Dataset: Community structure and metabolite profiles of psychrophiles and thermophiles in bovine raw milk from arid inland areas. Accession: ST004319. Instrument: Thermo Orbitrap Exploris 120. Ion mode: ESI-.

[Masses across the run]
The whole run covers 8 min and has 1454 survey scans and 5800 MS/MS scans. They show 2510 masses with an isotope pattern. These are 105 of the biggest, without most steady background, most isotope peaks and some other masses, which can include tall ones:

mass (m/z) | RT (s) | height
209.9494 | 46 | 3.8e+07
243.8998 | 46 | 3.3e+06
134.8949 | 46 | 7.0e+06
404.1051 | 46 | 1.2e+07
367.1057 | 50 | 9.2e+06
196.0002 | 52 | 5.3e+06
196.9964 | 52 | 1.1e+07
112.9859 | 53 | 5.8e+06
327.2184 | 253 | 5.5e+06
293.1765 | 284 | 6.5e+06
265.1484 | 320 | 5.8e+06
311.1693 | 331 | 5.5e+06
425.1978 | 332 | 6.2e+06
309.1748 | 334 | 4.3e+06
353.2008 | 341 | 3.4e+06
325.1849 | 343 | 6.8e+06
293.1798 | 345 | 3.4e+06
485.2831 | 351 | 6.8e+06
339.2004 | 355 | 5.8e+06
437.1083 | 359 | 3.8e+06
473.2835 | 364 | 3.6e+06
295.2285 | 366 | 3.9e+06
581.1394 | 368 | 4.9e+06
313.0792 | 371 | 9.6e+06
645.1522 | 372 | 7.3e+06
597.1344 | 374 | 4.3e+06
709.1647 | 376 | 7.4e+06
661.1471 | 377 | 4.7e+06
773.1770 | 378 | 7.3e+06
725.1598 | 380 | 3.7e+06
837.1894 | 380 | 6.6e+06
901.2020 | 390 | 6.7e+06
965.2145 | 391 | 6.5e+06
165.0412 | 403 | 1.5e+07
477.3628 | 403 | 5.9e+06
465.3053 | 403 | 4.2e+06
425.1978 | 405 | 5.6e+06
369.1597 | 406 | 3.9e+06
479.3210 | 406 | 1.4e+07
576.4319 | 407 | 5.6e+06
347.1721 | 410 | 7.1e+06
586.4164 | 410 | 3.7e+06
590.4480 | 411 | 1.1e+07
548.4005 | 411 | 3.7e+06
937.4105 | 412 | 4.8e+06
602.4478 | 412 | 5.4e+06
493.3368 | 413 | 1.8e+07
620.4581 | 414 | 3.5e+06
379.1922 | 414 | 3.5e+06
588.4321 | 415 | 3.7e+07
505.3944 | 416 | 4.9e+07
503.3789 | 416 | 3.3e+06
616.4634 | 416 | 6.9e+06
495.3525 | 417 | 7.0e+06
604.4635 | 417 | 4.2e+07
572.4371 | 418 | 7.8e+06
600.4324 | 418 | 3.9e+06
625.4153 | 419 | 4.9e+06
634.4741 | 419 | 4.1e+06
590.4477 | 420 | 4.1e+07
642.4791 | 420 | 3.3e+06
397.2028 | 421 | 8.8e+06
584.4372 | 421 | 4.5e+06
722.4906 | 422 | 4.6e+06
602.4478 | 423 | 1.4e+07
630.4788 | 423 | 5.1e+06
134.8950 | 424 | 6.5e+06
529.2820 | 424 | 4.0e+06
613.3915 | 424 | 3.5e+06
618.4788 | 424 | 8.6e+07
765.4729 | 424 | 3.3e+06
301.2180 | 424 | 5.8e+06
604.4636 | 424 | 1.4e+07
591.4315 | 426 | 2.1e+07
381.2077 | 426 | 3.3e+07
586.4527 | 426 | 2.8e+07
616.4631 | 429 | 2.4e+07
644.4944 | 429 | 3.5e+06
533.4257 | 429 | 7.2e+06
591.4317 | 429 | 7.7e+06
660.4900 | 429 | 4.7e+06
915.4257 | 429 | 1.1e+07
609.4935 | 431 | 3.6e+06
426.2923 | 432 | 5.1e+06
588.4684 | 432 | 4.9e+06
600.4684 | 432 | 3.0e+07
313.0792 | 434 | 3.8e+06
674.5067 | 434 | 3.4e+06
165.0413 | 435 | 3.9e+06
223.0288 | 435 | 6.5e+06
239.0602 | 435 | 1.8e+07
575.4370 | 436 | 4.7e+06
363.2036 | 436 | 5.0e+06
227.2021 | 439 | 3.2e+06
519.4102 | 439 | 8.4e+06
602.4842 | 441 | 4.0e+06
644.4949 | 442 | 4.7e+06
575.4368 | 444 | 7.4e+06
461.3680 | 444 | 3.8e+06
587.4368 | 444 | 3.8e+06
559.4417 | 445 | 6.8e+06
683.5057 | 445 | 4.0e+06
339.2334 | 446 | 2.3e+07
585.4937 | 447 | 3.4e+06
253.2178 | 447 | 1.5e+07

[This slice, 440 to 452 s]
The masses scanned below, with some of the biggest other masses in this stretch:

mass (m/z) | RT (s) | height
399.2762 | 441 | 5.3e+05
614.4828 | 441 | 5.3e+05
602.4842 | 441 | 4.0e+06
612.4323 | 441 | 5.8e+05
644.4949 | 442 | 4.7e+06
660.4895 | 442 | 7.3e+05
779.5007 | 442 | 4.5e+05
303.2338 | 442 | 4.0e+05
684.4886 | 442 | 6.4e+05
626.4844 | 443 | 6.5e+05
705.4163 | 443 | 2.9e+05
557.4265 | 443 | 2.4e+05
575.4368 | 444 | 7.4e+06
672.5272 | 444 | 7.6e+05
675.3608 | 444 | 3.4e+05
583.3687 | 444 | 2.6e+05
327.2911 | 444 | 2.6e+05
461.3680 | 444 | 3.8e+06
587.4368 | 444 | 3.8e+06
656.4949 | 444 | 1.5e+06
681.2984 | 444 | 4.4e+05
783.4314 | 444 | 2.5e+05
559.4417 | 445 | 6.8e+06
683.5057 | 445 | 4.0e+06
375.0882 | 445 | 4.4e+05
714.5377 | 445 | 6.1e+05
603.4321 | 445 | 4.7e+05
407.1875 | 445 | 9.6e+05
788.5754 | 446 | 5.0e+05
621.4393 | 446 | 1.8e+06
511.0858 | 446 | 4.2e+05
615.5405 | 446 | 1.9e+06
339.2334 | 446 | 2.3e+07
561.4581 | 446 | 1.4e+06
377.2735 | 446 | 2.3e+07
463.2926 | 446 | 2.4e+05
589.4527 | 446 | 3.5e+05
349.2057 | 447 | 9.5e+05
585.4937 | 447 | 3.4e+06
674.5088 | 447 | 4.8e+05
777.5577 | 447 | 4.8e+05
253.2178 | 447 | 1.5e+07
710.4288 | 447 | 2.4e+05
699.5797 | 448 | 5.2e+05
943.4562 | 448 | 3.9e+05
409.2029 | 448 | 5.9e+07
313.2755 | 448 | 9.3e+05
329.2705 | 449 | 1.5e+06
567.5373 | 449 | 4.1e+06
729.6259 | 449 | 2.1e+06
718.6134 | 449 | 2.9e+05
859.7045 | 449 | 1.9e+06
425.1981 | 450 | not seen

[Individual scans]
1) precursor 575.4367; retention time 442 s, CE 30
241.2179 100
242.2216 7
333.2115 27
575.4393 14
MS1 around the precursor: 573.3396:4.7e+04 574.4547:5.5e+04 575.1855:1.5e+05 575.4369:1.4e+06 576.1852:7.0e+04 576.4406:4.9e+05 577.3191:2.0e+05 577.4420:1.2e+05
Tentative formulas, best first: C32H63O6S- 0.51; C34H60N2O3P- 0.49. If C32H63O6S-: peaks explained: 333.2115 C17H33O4S-, 241.2179 C15H29O2-.

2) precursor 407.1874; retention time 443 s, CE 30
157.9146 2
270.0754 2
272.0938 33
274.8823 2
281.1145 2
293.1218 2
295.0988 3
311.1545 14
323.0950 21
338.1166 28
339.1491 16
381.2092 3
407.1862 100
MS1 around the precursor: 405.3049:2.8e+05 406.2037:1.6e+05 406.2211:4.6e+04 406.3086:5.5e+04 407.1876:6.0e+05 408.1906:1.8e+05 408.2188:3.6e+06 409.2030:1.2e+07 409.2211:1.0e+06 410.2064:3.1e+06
Likely formula C25H28O5 ([M-H]-, ion C25H27O5-).

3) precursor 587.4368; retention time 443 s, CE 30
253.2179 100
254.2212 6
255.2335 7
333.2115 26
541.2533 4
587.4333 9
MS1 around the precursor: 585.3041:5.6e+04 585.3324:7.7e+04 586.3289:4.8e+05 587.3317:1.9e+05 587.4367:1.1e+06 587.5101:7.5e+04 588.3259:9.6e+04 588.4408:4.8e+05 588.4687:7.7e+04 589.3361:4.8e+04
Tentative formulas, best first: C33H63O6S- 0.51; C35H60N2O3P- 0.48. If C33H63O6S-: peaks explained: 333.2115 C17H33O4S-, 253.2179 C16H29O2-.

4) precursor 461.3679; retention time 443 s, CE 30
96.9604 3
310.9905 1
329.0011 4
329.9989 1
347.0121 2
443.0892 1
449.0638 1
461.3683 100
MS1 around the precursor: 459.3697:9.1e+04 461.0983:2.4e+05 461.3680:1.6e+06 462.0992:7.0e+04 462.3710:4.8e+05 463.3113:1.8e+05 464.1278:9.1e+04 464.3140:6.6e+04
Ion formula probably C26H53O4S-.

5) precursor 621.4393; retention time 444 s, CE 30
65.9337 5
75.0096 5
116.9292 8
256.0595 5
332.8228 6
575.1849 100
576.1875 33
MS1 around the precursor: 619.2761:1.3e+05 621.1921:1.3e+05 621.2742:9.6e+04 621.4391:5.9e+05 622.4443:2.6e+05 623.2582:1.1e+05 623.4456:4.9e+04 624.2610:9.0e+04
Ion formula probably C36H61O8-. Much of the strong signal is not assigned to this ion.

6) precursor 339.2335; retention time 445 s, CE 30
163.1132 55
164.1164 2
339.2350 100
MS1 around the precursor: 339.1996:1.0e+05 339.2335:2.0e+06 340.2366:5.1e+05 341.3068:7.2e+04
[M-H]- of C23H32O2, probably 2,2`-Methylenebis(6-tert-butyl-p-cresol), Cc1cc(Cc2cc(C)cc(C(C)(C)C)c2O)c(O)c(C(C)(C)C)c1. Confidence 0.88. Likely class: Benzene and substituted derivatives.
Structure candidates for C23H32O2 [M-H]-, most likely first: 2,2`-Methylenebis(6-tert-butyl-p-cresol), Cc1cc(Cc2cc(C)cc(C(C)(C)C)c2O)c(O)c(C(C)(C)C)c1: 88%; none of these: 12%

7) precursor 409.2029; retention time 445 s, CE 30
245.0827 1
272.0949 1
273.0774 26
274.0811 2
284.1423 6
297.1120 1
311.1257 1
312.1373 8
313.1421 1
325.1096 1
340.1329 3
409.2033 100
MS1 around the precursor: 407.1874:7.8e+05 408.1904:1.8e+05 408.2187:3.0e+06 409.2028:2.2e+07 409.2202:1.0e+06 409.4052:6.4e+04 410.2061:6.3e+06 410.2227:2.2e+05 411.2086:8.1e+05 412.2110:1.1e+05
Peaks explained: 273.0774 C15H13O5-, 245.0827 C14H13O4-. Likely formula C25H30O5 ([M-H]-, ion C25H29O5-). Confidence 1.00.
Structure candidates for C25H30O5 [M-H]-, most likely first: CC(C)=CCC1C(C)=CCC2(C)C(=O)c3c(c(C=O)c(O)c(O)c3C(C)C)C(=O)C12: 15%; Heliocide H4, CC(C)=CCC1C(C)=CCC2C(=O)c3c(C=O)c(O)c(O)c(C(C)C)c3C(=O)C21C: 9%; CC(C)=CCCC1=CCC2(C)C(=O)c3c(c(C=O)c(O)c(O)c3C(C)C)C(=O)C2C1: 9%; CC(C)=CCCC1=CCC2C(=O)c3c(C=O)c(O)c(O)c(C(C)C)c3C(=O)C2(C)C1: 9%; none of these: 58%

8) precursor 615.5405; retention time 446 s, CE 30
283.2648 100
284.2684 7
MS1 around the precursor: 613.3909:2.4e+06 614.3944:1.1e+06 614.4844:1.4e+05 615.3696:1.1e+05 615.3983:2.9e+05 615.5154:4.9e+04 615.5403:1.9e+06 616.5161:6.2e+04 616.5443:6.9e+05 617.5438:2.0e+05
Tentative formulas, best first: C37H75O4S- 0.09.

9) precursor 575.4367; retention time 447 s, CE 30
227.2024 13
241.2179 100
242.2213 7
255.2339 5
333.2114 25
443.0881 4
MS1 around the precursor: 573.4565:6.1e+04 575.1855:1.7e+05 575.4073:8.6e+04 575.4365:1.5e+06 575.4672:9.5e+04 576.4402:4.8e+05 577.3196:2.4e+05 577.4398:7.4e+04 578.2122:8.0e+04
Tentative formulas, best first: C34H60N2O3P- 0.68; C32H63O6S- 0.32. If right, neutral C34H61N2O3P, [M-H]-.

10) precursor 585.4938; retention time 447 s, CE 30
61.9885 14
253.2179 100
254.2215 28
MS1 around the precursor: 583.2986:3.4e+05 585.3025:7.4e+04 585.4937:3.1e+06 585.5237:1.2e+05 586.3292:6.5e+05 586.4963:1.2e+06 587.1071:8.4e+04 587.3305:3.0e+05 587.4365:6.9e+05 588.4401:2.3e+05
Tentative formulas, best first: C35H69O4S- 0.08.

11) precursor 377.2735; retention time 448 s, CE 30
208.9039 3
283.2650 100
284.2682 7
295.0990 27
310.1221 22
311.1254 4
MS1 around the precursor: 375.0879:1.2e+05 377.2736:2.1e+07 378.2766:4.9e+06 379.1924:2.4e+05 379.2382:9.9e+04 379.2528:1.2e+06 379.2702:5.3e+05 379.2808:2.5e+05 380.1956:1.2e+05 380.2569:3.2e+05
Tentative formulas, best first: C20H41O4S- 0.19.

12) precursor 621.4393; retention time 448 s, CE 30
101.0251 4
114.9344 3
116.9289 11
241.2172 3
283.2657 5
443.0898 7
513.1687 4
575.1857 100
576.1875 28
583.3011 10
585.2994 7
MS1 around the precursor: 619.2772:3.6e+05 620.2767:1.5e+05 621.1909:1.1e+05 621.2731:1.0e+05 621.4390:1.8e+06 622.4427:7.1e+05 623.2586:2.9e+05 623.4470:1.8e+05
Ion formula probably C36H61O8-. Much of the strong signal is not assigned to this ion.

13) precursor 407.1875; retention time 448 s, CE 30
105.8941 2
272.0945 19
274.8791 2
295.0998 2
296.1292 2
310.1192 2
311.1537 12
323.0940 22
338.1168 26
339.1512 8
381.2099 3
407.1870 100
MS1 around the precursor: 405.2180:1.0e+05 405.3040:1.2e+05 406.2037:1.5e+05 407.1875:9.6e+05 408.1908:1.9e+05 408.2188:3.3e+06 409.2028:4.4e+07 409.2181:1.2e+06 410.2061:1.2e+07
Likely formula C25H28O5 ([M-H]-, ion C25H27O5-). Confidence 0.88.
Structure candidates for C25H28O5 [M-H]-, most likely first: CC(C)=CCC12CC=C(C)COc3cccc(CO)c3C(O)=C(C(=O)C=C1C)C2=O: 7%; Emericellin, CC(C)=CCOc1c(C)cc2oc3c(CC=C(C)C)ccc(O)c3c(=O)c2c1CO: 3%; none of these: 90%

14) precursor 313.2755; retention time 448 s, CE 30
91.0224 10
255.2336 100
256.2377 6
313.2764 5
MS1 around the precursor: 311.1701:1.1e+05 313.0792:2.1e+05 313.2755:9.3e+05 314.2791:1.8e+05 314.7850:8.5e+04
Tentatively the lipid FA 19:0;O (C19H38O3, [M-H]-). Confidence 0.51.

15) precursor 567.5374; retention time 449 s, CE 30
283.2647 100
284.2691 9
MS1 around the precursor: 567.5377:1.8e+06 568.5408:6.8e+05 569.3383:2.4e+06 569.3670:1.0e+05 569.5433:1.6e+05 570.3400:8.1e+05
Composition C36H71O4-; not identified further. Confidence 0.99.

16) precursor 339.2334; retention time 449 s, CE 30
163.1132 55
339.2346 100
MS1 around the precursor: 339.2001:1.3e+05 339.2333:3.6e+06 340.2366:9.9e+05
[M-H]- of C23H32O2, probably 2,2`-Methylenebis(6-tert-butyl-p-cresol), Cc1cc(Cc2cc(C)cc(C(C)(C)C)c2O)c(O)c(C(C)(C)C)c1. Confidence 0.88. Likely class: Benzene and substituted derivatives.
Structure candidates for C23H32O2 [M-H]-, most likely first: 2,2`-Methylenebis(6-tert-butyl-p-cresol), Cc1cc(Cc2cc(C)cc(C(C)(C)C)c2O)c(O)c(C(C)(C)C)c1: 88%; none of these: 12%

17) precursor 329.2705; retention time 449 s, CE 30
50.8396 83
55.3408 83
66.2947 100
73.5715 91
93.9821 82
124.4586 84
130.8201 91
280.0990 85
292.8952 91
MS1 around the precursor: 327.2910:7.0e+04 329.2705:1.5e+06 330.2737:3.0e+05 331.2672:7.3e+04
Composition C19H37O4-; not identified further. Much of the strong signal is not assigned to this ion.

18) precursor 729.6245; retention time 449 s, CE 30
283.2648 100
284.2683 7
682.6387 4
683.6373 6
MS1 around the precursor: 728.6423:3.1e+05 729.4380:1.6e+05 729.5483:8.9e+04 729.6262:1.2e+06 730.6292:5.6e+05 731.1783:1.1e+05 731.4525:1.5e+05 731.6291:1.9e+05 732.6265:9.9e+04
Tentative formulas, best first: C47H85O3S- 0.76. If right, neutral C47H86O3S, [M-H]-. If C47H85O3S-: fragment formulas: 683.6373 C46H83O3-, 283.2648 C18H35O2-.

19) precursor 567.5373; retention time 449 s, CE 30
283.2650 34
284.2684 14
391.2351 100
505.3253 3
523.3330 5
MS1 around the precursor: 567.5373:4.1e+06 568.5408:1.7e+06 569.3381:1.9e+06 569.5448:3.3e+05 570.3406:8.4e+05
Composition C36H71O4-; not identified further. Much of the strong signal is not assigned to this ion.

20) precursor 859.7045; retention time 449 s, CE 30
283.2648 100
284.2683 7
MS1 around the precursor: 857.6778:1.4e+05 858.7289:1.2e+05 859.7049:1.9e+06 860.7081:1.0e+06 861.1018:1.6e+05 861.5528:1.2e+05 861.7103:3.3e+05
Ion formula probably C53H95O8-.

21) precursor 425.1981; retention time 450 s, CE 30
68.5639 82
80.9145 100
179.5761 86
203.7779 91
Composition C25H29O6-; not identified further. This scan alone may not settle the call. Much of the strong signal is not assigned to this ion.

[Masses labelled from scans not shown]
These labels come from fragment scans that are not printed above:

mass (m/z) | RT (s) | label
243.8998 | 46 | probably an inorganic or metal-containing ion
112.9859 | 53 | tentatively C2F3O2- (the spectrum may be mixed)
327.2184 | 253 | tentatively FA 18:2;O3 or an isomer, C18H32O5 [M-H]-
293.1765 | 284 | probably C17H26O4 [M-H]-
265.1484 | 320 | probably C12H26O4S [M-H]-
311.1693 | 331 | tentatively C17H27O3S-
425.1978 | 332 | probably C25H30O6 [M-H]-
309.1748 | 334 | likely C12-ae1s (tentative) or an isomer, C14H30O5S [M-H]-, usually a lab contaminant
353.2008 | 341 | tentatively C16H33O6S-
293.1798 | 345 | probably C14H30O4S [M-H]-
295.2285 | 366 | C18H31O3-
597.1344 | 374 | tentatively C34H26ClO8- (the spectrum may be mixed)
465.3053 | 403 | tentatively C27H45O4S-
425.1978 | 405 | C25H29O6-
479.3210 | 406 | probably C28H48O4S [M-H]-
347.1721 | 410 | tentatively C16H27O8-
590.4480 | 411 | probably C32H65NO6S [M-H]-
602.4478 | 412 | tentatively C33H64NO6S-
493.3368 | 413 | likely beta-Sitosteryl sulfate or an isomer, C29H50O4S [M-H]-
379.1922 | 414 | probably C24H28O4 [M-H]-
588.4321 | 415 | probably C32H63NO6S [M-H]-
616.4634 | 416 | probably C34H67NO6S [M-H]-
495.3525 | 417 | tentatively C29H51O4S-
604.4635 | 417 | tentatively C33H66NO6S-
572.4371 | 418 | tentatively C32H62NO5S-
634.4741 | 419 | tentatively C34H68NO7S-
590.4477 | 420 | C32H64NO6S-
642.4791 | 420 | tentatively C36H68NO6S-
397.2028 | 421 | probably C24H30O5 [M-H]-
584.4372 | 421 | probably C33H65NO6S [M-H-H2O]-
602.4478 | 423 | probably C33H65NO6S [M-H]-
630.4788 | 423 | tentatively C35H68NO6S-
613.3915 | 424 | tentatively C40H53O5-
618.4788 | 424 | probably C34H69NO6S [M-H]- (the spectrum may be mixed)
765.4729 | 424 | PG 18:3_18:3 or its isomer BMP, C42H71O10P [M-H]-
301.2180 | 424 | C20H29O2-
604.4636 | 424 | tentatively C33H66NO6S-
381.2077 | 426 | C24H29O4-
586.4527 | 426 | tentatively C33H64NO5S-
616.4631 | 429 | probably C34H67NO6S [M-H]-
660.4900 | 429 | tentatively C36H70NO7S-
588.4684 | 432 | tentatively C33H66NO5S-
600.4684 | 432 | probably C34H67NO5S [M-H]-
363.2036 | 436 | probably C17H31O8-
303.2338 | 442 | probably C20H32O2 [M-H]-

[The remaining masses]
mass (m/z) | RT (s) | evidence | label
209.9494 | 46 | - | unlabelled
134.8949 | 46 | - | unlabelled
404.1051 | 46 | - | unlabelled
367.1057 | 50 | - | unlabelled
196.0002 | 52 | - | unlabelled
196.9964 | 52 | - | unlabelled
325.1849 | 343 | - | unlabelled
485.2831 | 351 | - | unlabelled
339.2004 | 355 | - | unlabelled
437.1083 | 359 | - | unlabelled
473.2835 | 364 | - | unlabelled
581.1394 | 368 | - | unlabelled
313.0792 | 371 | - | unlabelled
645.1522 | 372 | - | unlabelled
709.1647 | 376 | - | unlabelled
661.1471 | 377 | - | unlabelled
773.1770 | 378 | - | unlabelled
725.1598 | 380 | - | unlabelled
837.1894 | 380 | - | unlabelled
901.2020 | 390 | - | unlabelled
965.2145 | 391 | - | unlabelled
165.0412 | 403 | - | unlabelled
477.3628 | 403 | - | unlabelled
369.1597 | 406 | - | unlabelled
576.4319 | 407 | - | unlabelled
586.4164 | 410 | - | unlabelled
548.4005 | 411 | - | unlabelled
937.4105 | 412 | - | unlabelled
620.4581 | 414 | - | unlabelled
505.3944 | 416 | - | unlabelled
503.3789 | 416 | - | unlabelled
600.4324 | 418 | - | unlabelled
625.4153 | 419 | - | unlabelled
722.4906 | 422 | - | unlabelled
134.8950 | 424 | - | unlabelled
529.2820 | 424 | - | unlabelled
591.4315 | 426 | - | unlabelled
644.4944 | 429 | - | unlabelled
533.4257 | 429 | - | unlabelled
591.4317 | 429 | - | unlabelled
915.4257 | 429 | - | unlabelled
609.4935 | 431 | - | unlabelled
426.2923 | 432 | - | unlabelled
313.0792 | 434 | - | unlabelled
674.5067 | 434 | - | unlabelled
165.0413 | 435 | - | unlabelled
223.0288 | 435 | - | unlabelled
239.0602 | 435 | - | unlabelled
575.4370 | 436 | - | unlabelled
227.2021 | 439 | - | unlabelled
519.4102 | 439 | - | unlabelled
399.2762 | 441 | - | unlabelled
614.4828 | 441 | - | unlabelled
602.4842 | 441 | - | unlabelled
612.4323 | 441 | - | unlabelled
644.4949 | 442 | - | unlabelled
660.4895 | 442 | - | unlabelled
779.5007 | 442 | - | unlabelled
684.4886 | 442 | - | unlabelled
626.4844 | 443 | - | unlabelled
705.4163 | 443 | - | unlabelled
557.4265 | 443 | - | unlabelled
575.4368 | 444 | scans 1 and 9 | unlabelled
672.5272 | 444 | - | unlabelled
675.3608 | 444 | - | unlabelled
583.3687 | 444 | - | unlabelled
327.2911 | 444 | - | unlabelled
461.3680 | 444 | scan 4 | tentatively C26H53O4S-
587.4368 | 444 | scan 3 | unlabelled
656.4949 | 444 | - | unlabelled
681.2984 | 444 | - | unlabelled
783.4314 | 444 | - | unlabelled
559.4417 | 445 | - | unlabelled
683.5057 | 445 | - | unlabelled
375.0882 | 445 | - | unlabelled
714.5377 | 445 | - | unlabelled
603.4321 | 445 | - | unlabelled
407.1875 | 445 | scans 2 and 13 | probably C25H28O5 [M-H]-
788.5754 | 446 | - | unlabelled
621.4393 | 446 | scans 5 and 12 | tentatively C36H61O8- (the spectrum may be mixed)
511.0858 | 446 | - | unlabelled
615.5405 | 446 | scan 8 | unlabelled
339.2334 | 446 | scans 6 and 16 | likely 2,2`-Methylenebis(6-tert-butyl-p-cresol), C23H32O2 [M-H]-, usually a lab contaminant
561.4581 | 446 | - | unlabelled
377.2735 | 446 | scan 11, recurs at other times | unlabelled (perhaps background, or a peak's tail)
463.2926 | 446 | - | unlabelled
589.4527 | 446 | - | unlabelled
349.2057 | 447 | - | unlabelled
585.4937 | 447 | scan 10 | unlabelled
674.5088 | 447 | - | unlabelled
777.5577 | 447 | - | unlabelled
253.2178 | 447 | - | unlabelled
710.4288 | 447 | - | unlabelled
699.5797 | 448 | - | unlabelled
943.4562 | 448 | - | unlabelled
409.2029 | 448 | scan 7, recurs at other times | probably C25H30O5 [M-H]- (perhaps background, or a peak's tail)
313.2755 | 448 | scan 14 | tentatively FA 19:0;O, C19H38O3 [M-H]-
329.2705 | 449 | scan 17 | probably C19H37O4- (the spectrum may be mixed)
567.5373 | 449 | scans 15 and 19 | C36H71O4-
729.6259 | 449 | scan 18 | unlabelled
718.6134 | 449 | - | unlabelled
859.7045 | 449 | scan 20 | tentatively C53H95O8-
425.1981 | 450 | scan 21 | probably C25H29O6- (the spectrum may be mixed) (not in the survey scan, so doubtful)